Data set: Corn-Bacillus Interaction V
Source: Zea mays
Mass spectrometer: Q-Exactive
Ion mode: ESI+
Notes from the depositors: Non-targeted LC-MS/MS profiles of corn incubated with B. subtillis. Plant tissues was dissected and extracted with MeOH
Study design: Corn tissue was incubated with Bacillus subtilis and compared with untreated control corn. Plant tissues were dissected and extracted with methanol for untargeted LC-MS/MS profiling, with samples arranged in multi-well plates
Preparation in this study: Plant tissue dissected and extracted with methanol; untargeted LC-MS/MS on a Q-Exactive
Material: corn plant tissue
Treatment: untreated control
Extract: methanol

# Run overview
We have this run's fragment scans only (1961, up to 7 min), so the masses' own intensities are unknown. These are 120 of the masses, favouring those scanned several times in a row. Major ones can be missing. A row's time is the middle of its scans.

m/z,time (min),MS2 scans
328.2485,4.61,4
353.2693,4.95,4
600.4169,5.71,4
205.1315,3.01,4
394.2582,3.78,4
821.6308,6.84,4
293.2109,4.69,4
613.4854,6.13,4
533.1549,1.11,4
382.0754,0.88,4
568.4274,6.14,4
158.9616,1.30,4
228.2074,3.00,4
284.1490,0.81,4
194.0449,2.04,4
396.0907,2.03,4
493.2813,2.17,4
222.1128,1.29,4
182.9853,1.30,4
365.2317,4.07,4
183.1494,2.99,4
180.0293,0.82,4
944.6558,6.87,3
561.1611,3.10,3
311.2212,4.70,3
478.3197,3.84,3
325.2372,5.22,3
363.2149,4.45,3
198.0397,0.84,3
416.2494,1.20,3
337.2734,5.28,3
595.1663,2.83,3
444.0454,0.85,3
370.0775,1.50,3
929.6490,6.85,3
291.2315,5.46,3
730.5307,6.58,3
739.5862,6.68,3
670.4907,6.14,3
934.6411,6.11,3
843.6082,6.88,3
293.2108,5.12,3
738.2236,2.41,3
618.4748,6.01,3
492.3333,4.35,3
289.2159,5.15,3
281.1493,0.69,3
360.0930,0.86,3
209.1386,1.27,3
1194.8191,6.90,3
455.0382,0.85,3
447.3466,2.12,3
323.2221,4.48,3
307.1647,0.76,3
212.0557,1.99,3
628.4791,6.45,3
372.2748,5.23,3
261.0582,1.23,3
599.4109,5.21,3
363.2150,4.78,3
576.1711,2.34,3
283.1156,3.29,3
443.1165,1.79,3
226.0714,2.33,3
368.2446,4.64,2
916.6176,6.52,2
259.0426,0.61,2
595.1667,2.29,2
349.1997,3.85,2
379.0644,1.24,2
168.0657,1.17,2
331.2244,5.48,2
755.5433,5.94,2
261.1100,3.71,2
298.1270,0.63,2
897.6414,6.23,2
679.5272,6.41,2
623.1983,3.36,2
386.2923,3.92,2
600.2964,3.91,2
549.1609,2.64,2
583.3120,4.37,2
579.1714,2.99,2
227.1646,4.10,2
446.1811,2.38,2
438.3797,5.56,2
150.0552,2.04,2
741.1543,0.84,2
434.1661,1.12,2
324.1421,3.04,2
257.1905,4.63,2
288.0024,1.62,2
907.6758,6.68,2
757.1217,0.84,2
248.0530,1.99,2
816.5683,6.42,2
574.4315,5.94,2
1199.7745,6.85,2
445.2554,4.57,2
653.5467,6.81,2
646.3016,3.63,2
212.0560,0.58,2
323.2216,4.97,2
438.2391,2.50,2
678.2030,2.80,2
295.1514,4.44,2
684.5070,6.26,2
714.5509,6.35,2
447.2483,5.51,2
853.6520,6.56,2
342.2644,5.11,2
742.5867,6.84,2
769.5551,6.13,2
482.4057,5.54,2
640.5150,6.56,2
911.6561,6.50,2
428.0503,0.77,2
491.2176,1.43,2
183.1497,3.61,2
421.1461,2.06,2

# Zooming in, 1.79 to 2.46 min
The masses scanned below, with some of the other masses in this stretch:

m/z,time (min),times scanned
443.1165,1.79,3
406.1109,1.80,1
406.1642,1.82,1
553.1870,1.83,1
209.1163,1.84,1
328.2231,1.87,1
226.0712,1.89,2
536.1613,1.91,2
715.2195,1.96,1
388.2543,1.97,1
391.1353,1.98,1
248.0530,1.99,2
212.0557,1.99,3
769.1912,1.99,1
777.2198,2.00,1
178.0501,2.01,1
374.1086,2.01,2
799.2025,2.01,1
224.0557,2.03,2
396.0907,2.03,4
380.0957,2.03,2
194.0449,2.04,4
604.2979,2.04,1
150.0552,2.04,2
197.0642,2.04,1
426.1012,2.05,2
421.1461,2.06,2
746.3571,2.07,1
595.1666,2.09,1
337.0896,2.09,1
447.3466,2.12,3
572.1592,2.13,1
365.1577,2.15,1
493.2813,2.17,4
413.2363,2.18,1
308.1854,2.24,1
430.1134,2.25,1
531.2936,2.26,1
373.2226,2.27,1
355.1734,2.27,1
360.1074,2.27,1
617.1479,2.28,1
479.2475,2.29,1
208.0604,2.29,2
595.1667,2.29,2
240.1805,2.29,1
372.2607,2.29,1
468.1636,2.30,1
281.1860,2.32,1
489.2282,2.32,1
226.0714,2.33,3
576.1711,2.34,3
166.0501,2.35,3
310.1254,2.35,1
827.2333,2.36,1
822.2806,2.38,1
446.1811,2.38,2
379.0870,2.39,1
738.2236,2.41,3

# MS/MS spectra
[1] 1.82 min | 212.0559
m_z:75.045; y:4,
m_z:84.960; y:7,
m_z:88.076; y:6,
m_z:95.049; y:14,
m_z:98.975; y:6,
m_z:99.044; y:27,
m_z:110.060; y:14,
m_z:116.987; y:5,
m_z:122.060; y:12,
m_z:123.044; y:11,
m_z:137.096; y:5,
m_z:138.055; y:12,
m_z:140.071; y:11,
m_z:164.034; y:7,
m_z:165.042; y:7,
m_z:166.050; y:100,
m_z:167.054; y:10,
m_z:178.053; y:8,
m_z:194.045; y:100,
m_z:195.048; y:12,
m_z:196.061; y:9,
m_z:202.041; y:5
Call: Ion formula C9H10NO5+; adduct and structure open.
Annotated peaks: 194.045: C9H8NO4+ (loss of H2O); 166.050: C8H8NO3+ (loss of CH2O2); 164.034: C8H6NO3+ (loss of CH4O2); 140.071: C7H10NO2+ (loss of C2O3); 138.055: C7H8NO2+ (loss of C2H2O3); 123.044: C7H7O2+ (loss of C2H3NO3); 122.060: C7H8NO+ (loss of C2H2O4); 110.060: C6H8NO+; 99.044: C5H7O2+; 95.049: C6H7O+; 75.045: C3H7O2+

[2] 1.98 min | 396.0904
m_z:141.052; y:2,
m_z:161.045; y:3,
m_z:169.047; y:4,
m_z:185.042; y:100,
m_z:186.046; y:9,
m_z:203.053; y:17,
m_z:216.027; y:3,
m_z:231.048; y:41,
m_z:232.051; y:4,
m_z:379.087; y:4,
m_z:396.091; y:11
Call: Likely DIMBOA + O-Hex, COc1ccc2c(c1)OC(OC1OC(CO)C(O)C(O)C1O)C(=O)N2O or a close isomer (C15H19NO10, [M+Na]+).
Annotated peaks: 396.091: C15H19NNaO10+ precursor; 231.048: C7H12NaO7+; 203.053: C6H12NaO6+; 185.042: C6H10NaO5+

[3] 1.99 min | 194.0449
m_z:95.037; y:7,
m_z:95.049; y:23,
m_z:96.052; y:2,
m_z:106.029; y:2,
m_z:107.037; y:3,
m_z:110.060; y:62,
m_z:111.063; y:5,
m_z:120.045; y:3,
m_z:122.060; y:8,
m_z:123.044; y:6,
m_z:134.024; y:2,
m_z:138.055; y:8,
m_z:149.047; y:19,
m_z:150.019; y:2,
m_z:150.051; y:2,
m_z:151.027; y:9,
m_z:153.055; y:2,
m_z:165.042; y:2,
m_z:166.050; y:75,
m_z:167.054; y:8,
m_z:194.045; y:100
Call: Ion formula C9H8NO4+; adduct and structure open. May be an in-source fragment.
Annotated peaks: 194.045: C9H8NO4+ precursor; 166.050: C8H8NO3+ (loss of CO); 151.027: C7H5NO3+•; 149.047: C8H7NO2+•; 138.055: C7H8NO2+ (loss of C2O2); 123.044: C7H7O2+ (loss of C2HNO2); 122.060: C7H8NO+ (loss of C2O3); 110.060: C6H8NO+ (loss of C3O3); 95.049: C6H7O+ (loss of C3HNO3)

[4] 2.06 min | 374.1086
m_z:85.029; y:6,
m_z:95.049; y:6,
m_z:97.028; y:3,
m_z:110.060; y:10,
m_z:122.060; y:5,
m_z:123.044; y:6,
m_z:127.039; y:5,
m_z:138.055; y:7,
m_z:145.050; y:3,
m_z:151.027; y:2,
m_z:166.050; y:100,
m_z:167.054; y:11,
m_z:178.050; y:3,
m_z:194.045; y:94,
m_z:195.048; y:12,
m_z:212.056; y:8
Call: Appears at about the same time as scan 2, and the two masses fit one molecule, C15H19NO10, as [M+Na]+ there and [M+H]+ here. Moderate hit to DIMBOA + O-Hex, ON1C(=O)C(OC2OC(CO)C(O)C(O)C2O)Oc2cc(OC)ccc21; C15H19NO10 as [M+H]+. The formula is firmer than the structure.
Annotated peaks: 212.056: C9H10NO5+; 194.045: C9H8NO4+; 178.050: C9H8NO3+; 166.050: C8H8NO3+; 138.055: C7H8NO2+; 122.060: C7H8NO+; 110.060: C6H8NO+; 95.049: C6H7O+; 85.029: C4H5O2+

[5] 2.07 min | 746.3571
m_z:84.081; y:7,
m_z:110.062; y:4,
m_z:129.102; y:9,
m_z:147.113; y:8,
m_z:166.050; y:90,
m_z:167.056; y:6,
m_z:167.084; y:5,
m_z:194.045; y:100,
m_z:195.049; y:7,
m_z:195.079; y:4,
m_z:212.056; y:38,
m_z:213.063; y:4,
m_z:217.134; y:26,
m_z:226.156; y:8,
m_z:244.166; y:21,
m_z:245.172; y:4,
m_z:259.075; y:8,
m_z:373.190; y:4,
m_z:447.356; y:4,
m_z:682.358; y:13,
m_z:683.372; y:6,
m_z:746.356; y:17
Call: Likely formula C35H51N7O9S ([M+H]+, ion C35H52N7O9S+). A better scan would help confirm this.
Annotated peaks: 746.356: C35H52N7O9S+ precursor; 683.372: C35H51N6O8+ (loss of HNOS); 244.166: C11H22N3O3+; 226.156: C11H20N3O2+; 217.134: C13H17N2O+; 167.084: C5H15N2O2S+; 147.113: C6H15N2O2+; 129.102: C6H13N2O+; 84.081: C5H10N+
Chance of each structure for C35H51N7O9S [M+H]+: 0.15 CS(=O)CCC(NC(=O)C1CCC(=O)N1)C(=O)N1CCCC1C(=O)NC(Cc1ccccc1)C(=O)N1CCCC1C(=O)NC(CCCCN)C(=O)O (in silico); 0.85 not listed

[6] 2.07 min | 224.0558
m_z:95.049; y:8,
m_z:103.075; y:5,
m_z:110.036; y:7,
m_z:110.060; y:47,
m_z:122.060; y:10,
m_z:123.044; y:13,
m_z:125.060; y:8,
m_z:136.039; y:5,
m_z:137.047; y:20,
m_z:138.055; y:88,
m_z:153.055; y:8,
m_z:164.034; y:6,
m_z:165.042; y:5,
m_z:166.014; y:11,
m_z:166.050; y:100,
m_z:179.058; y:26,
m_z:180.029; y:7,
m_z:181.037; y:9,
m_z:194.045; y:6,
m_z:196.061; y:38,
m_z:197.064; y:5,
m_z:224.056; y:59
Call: Ion formula C10H10NO5+; adduct and structure open.
Annotated peaks: 224.056: C10H10NO5+ precursor; 196.061: C9H10NO4+ (loss of CO); 194.045: C9H8NO4+ (loss of CH2O); 180.029: C8H6NO4+ (loss of C2H4O); 179.058: C9H9NO3+•; 166.050: C8H8NO3+ (loss of C2H2O2); 166.014: C7H4NO4+ (loss of C3H6O); 164.034: C8H6NO3+ (loss of C2H4O2); 153.055: C8H9O3+ (loss of C2HNO2); 138.055: C7H8NO2+ (loss of C3H2O3); 137.047: C7H7NO2+•; 136.039: C7H6NO2+ (loss of C3H4O3); 125.060: C7H9O2+ (loss of C3HNO3); 123.044: C7H7O2+; 122.060: C7H8NO+; 110.060: C6H8NO+; 95.049: C6H7O+

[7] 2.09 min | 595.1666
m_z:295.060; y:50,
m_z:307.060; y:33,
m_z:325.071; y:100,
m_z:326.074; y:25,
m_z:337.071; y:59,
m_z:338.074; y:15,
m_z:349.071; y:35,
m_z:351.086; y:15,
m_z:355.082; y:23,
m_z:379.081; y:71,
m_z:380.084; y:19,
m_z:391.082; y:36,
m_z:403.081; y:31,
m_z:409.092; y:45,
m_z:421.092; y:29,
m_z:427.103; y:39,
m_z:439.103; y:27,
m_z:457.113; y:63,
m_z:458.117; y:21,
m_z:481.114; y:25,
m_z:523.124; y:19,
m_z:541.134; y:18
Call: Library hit: Vicenin 2; C27H30O15; [M+H]+; O=c1cc(-c2ccc(O)cc2)oc2c(C3OC(CO)C(O)C(O)C3O)c(O)c(C3OC(CO)C(O)C(O)C3O)c(O)c12. Ambiguous: 5,7-dihydroxy-3-(4-hydroxyphenyl)-6,8-bis[3,4,5-trihydroxy-6-(hydroxymethyl)oxan-2-yl]chromen-4-one (O=c1c(-c2ccc(O)cc2)coc2c(C3OC(CO)C(O)C(O)C3O)c(O)c(C3OC(CO)C(O)C(O)C3O)c(O)c12) fits too.
Annotated peaks: 541.134: C27H25O12+ (loss of 3 H2O); 523.124: C27H23O11+; 481.114: C25H21O10+; 457.113: C23H21O10+; 427.103: C22H19O9+; 355.082: C19H15O7+; 351.086: C20H15O6+; 337.071: C19H13O6+; 325.071: C18H13O6+; 307.060: C18H11O5+; 295.060: C17H11O5+

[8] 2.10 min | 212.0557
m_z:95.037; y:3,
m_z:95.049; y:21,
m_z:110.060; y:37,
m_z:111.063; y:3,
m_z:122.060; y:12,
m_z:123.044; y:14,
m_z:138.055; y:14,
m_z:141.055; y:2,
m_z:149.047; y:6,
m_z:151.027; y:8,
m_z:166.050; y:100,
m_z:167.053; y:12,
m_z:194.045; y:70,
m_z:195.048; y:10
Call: Ion formula C9H10NO5+; adduct and structure open. Likely class: Benzoxazines.
Annotated peaks: 194.045: C9H8NO4+ (loss of H2O); 166.050: C8H8NO3+ (loss of CH2O2); 138.055: C7H8NO2+ (loss of C2H2O3); 123.044: C7H7O2+ (loss of C2H3NO3); 122.060: C7H8NO+ (loss of C2H2O4); 110.060: C6H8NO+; 95.049: C6H7O+

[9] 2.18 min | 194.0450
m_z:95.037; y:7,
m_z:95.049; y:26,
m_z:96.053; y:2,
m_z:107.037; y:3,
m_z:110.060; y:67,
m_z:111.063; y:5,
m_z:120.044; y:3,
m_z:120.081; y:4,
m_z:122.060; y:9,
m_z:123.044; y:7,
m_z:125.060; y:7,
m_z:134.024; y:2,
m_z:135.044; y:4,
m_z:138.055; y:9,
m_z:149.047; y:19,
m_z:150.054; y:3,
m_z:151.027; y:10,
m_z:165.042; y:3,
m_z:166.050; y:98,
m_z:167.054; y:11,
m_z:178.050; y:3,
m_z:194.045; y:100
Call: Ion formula C9H8NO4+; adduct and structure open.
Annotated peaks: 194.045: C9H8NO4+ precursor; 166.050: C8H8NO3+ (loss of CO); 151.027: C7H5NO3+•; 149.047: C8H7NO2+•; 138.055: C7H8NO2+ (loss of C2O2); 123.044: C7H7O2+ (loss of C2HNO2); 122.060: C7H8NO+ (loss of C2O3); 110.060: C6H8NO+ (loss of C3O3); 95.049: C6H7O+ (loss of C3HNO3)

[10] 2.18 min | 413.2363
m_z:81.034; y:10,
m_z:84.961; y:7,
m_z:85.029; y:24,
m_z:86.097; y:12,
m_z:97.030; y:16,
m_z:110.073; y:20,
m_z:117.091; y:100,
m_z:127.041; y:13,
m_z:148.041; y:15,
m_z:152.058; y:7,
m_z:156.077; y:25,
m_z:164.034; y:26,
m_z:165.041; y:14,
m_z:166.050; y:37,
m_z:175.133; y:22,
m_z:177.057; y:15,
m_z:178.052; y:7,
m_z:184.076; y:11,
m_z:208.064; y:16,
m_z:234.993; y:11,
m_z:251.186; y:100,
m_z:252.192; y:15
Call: Fragments with one fitting formula: 97.030 C5H5O2+, 86.097 C5H12N+, 85.029 C4H5O2+, 81.034 C5H5O+. Formula: undetermined. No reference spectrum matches.

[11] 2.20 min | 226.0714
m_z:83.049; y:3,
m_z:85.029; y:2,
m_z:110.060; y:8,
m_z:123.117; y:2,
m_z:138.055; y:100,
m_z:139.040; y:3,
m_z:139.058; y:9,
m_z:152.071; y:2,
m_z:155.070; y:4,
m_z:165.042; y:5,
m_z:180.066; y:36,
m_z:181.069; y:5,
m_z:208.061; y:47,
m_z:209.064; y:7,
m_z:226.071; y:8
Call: Likely formula C10H11NO5 ([M+H]+, ion C10H12NO5+).
Annotated peaks: 226.071: C10H12NO5+ precursor; 208.061: C10H10NO4+ (loss of H2O); 180.066: C9H10NO3+ (loss of CH2O2); 155.070: C8H11O3+ (loss of C2HNO2); 138.055: C7H8NO2+ (loss of C3H4O3); 110.060: C6H8NO+

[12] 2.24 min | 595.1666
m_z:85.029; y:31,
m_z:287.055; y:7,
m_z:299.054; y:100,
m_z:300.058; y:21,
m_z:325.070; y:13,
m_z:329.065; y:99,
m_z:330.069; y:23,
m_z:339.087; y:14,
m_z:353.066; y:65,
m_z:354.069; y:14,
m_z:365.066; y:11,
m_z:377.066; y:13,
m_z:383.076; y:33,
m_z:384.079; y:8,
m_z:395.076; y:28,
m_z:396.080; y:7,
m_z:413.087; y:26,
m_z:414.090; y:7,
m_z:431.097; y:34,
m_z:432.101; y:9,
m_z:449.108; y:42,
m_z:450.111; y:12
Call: Ion formula C27H31O15+; adduct and structure open.
Annotated peaks: 449.108: C21H21O11+; 431.097: C21H19O10+; 413.087: C21H17O9+; 383.076: C20H15O8+; 353.066: C19H13O7+; 339.087: C19H15O6+; 329.065: C17H13O7+; 325.070: C18H13O6+; 299.054: C16H11O6+; 287.055: C15H11O6+; 85.029: C4H5O2+

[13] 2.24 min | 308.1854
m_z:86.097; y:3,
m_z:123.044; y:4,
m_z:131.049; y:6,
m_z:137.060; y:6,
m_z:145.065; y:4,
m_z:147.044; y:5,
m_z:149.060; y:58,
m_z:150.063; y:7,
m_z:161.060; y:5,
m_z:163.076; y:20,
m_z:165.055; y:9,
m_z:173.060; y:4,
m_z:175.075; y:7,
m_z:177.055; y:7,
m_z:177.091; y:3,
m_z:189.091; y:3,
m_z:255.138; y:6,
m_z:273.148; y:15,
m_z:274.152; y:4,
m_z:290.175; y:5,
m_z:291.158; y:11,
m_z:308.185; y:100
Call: Ion formula C17H26NO4+; adduct and structure open.
Annotated peaks: 308.185: C17H26NO4+ precursor; 291.158: C17H23O4+ (loss of NH3); 290.175: C17H24NO3+ (loss of H2O); 273.148: C17H21O3+ (loss of H2O + NH3); 255.138: C17H19O2+ (loss of 2 H2O + NH3); 189.091: C12H13O2+; 177.091: C11H13O2+; 177.055: C10H9O3+; 175.075: C11H11O2+; 165.055: C9H9O3+; 163.076: C10H11O2+; 161.060: C10H9O2+; 149.060: C9H9O2+; 147.044: C9H7O2+; 145.065: C10H9O+; 137.060: C8H9O2+; 131.049: C9H7O+; 123.044: C7H7O2+; 86.097: C5H12N+

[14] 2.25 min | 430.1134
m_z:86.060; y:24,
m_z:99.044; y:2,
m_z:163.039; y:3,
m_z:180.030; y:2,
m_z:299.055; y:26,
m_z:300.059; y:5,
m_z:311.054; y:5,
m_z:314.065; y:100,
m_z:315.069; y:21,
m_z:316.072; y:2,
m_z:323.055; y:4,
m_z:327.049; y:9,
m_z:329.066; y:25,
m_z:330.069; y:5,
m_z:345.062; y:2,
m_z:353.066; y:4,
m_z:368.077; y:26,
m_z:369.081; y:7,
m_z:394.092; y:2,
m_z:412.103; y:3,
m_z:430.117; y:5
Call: Likely formula C21H19NO9 ([M+H]+, ion C21H20NO9+).
Annotated peaks: 430.117: C21H20NO9+ precursor; 368.077: C19H14NO7+ (loss of C2H6O2); 353.066: C19H13O7+ (loss of C2H7NO2); 329.066: C17H13O7+; 327.049: C17H11O7+; 323.055: C18H11O6+; 314.065: C16H12NO6+; 311.054: C17H11O6+; 299.055: C16H11O6+; 86.060: C4H8NO+

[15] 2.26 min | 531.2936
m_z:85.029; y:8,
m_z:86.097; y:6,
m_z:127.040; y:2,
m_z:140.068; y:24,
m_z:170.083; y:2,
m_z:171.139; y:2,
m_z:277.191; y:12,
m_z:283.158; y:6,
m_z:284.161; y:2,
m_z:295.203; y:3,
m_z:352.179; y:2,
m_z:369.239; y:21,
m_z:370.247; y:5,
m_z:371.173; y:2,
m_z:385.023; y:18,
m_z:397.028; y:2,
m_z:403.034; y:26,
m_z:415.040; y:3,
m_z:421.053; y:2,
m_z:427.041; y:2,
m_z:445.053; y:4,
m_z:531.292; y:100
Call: Losses from the precursor: C6H10O5 to 369.239. Fragments with one fitting formula: 86.097 C5H12N+, 85.029 C4H5O2+. Possible markers: 86.097 (leucine or isoleucine immonium). Formula: undetermined. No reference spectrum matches.

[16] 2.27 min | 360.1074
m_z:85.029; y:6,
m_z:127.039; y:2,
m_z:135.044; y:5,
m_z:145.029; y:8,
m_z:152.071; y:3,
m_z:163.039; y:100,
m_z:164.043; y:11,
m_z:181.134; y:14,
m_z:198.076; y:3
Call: Ion formula C18H18NO7+; adduct and structure open.
Annotated peaks: 163.039: C9H7O3+; 145.029: C9H5O2+; 135.044: C8H7O2+; 85.029: C4H5O2+

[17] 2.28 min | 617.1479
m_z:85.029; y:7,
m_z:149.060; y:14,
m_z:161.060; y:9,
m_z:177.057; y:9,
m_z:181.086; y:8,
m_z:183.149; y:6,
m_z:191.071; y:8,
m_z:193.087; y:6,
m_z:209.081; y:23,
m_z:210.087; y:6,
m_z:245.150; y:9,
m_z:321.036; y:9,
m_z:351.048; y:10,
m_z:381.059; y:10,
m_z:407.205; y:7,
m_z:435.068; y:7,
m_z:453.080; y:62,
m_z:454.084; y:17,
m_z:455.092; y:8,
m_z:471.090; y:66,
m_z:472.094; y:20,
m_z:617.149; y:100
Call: Likely 2''-O-rhamnosylisoorietin, CC1OC(OC2C(c3c(O)cc4oc(-c5ccc(O)c(O)c5)cc(=O)c4c3O)OC(CO)C(O)C2O)C(O)C(O)C1O or a close isomer (C27H30O15, [M+Na]+).
Annotated peaks: 617.149: C27H30NaO15+ precursor; 471.090: C21H20NaO11+; 453.080: C21H18NaO10+; 435.068: C21H16NaO9+; 321.036: C16H10NaO6+; 245.150: C14H22NaO2+; 209.081: C11H13O4+; 193.087: C11H13O3+; 191.071: C11H11O3+; 181.086: C10H13O3+; 161.060: C10H9O2+; 149.060: C9H9O2+; 85.029: C4H5O2+

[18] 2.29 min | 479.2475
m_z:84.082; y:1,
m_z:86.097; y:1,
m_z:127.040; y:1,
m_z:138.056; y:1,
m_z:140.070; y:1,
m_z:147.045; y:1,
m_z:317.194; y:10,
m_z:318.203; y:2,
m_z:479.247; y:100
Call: Losses from the precursor: C6H10O5 to 317.194. Fragments with one fitting formula: 138.056 C7H8NO2+, 86.097 C5H12N+, 84.082 C5H10N+. Formula: undetermined. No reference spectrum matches.

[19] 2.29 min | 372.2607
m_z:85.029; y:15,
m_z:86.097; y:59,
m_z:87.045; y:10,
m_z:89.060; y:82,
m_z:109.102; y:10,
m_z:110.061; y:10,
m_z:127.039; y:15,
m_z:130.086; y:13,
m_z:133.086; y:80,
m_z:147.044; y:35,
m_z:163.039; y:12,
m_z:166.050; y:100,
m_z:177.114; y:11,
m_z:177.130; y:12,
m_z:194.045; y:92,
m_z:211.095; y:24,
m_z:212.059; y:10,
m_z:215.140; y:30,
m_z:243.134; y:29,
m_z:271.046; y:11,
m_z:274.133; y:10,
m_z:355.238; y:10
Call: Best ion formula, uncertain: C16H38NO8+. A better scan would help confirm this.

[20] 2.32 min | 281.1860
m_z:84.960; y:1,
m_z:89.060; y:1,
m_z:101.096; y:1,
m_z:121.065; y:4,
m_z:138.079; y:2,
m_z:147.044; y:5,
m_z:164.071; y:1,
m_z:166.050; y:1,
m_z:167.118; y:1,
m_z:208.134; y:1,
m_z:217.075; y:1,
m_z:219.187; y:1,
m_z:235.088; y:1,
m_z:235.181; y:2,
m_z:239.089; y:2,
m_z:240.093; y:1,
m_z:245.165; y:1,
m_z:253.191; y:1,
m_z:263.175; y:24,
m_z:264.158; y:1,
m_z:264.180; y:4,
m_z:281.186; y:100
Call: Likely formula C15H24N2O3 ([M+H]+, ion C15H25N2O3+).
Annotated peaks: 281.186: C15H25N2O3+ precursor; 263.175: C15H23N2O2+ (loss of H2O); 235.181: C14H23N2O+ (loss of CH2O2); 208.134: C12H18NO2+ (loss of C3H7NO); 164.071: C9H10NO2+; 147.044: C9H7O2+; 121.065: C8H9O+

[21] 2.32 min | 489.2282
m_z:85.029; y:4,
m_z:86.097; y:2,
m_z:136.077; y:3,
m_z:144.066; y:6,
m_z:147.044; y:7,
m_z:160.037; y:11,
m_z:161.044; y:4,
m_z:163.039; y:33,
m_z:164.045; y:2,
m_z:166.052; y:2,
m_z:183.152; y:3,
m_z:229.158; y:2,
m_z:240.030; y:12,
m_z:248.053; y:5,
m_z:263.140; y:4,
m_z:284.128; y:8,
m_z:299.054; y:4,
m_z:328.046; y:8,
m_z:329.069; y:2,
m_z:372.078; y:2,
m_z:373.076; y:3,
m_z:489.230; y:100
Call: Fragments with one fitting formula: 144.066 C6H10NO3+, 86.097 C5H12N+, 85.029 C4H5O2+. Formula: undetermined. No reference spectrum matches.

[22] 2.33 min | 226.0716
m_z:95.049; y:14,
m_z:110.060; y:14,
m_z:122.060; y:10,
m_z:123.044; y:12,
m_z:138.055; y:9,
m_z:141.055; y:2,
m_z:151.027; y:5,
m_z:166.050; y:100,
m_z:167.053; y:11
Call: C10H11NO5, [M+H]+: HDMBOA or an isomer (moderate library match). COc1ccc2c(c1)OC(O)C(=O)N2OC. Class: Benzoxazines.
Annotated peaks: 166.050: C8H8NO3+ (loss of C2H4O2); 138.055: C7H8NO2+ (loss of C3H4O3); 122.060: C7H8NO+; 110.060: C6H8NO+

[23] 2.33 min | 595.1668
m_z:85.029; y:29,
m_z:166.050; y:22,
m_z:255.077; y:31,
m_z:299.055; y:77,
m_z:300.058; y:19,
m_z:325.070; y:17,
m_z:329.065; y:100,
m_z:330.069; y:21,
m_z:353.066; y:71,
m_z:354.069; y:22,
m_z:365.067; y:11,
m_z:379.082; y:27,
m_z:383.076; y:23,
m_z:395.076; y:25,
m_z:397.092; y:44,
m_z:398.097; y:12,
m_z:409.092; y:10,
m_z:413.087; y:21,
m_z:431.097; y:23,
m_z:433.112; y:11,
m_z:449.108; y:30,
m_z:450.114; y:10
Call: Comes out with scan 17, and together they fit one molecule, C27H30O15, as [M+Na]+ there and [M+H]+ here. The ion is then C27H31O15+.
Annotated peaks: 449.108: C21H21O11+; 433.112: C21H21O10+; 413.087: C21H17O9+; 397.092: C21H17O8+; 383.076: C20H15O8+; 353.066: C19H13O7+; 329.065: C17H13O7+; 325.070: C18H13O6+; 299.055: C16H11O6+; 85.029: C4H5O2+

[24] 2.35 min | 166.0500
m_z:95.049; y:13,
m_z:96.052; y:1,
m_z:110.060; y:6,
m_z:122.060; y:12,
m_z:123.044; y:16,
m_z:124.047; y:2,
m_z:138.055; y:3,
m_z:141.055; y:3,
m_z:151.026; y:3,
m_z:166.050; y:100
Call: Level 3: C8H7NO3 | [M+H]+ | Coixol or isomer | COc1ccc2[nH]c(=O)oc2c1. Class: Benzoxazoles.
Annotated peaks: 166.050: C8H8NO3+ precursor; 151.026: C7H5NO3+•; 138.055: C7H8NO2+ (loss of CO); 123.044: C7H7O2+ (loss of HNCO); 122.060: C7H8NO+ (loss of CO2); 110.060: C6H8NO+ (loss of C2O2); 95.049: C6H7O+ (loss of C2HNO2)

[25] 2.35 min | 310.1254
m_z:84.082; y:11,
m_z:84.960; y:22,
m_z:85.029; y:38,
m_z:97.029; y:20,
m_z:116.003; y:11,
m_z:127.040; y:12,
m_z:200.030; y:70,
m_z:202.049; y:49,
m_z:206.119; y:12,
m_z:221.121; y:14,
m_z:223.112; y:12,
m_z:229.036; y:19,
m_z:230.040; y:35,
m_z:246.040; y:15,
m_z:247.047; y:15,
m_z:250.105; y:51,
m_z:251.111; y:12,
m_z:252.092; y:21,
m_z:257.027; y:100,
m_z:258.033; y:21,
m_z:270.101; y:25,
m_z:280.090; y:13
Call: Losses from the precursor: C2H4O2 to 250.105. Fragments with one fitting formula: 85.029 C4H5O2+, 84.082 C5H10N+. Formula: undetermined. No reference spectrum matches.

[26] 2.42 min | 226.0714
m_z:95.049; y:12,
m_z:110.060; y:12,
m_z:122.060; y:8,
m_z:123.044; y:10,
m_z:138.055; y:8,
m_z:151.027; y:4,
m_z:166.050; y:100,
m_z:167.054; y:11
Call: Ion formula C10H12NO5+; adduct and structure open.
Annotated peaks: 166.050: C8H8NO3+ (loss of C2H4O2); 138.055: C7H8NO2+ (loss of C3H4O3); 123.044: C7H7O2+; 122.060: C7H8NO+; 110.060: C6H8NO+; 95.049: C6H7O+

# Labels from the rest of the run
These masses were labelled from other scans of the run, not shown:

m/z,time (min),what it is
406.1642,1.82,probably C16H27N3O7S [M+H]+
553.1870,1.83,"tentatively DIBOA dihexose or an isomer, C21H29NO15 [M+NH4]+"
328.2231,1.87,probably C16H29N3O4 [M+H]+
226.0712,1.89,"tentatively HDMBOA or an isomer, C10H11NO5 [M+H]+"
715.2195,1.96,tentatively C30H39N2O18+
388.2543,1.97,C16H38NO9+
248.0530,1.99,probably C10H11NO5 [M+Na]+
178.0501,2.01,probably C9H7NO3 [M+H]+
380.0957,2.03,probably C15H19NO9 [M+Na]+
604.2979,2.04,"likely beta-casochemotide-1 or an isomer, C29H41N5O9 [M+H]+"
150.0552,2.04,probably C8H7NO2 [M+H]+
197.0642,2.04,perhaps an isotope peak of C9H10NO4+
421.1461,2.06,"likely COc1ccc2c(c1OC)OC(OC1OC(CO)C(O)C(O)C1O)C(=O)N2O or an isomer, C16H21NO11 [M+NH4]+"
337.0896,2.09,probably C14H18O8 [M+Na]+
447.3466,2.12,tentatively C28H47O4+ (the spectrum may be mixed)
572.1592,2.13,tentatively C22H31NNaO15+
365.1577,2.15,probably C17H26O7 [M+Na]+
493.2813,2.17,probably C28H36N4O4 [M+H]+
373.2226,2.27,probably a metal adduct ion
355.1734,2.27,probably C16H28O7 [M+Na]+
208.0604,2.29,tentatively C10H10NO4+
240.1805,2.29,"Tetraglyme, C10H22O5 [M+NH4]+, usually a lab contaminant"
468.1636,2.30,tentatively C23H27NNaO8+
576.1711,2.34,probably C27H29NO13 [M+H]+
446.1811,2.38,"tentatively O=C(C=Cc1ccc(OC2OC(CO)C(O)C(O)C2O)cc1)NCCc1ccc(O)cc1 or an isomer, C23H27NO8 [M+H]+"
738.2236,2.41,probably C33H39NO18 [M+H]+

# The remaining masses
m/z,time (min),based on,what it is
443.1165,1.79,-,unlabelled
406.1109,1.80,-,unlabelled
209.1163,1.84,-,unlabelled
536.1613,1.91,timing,probably [M+H]+ of the molecule that gives 553.1870 (tentatively DIBOA dihexose or an isomer)
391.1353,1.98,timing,probably [M+NH4]+ of the molecule that gives 396.0907 (likely DIMBOA + O-Hex or an isomer)
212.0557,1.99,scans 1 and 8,C9H10NO5+
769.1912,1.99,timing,probably [2M+Na]+ of the molecule that gives 396.0907 (likely DIMBOA + O-Hex or an isomer)
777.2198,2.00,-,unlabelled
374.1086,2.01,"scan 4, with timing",probably [M+H]+ of the molecule that gives 396.0907 (likely DIMBOA + O-Hex or an isomer)
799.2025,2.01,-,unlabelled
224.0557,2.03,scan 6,C10H10NO5+
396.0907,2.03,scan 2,"likely DIMBOA + O-Hex or an isomer, C15H19NO10 [M+Na]+"
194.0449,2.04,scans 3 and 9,C9H8NO4+
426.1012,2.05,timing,probably [M+Na]+ of the molecule that gives 421.1461 (C16H21NO11)
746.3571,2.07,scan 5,probably C35H51N7O9S [M+H]+
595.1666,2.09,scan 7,"putatively Vicenin 2 or an isomer, C27H30O15 [M+H]+"
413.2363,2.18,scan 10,unlabelled
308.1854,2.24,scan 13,C17H26NO4+
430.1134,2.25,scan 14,probably C21H19NO9 [M+H]+
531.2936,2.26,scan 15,unlabelled
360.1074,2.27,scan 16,C18H18NO7+
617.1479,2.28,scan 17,"likely 2''-O-rhamnosylisoorietin or an isomer, C27H30O15 [M+Na]+"
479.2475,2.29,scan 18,unlabelled
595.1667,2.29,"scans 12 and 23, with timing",probably [M+H]+ of the molecule that gives 617.1479 (likely 2''-O-rhamnosylisoorietin or an isomer)
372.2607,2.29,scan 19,tentatively C16H38NO8+
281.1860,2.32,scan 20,probably C15H24N2O3 [M+H]+
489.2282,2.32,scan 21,unlabelled
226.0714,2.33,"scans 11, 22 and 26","tentatively HDMBOA or an isomer, C10H11NO5 [M+H]+"
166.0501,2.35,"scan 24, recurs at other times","tentatively Coixol or an isomer, C8H7NO3 [M+H]+ (perhaps background, or a peak's tail)"
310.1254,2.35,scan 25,unlabelled
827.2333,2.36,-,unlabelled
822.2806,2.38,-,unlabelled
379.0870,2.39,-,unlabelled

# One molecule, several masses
- At 1.83 min, 2 masses probably come from one molecule, tentatively DIBOA dihexose or an isomer (C21H29NO15): 553.1870 [M+NH4]+ and 536.1613 [M+H]+.
- At 2.03 min, 4 masses probably come from one molecule, likely DIMBOA + O-Hex or an isomer (C15H19NO10): 396.0907 [M+Na]+, 374.1086 [M+H]+, 391.1353 [M+NH4]+ and 769.1912 [2M+Na]+.
- At 2.06 min, 2 masses probably come from one molecule, likely COc1ccc2c(c1OC)OC(OC1OC(CO)C(O)C(O)C1O)C(=O)N2O or an isomer (C16H21NO11): 421.1461 [M+NH4]+ and 426.1012 [M+Na]+.
- At 2.28 min, 2 masses probably come from one molecule, likely 2''-O-rhamnosylisoorietin or an isomer (C27H30O15): 617.1479 [M+Na]+ and 595.1667 [M+H]+.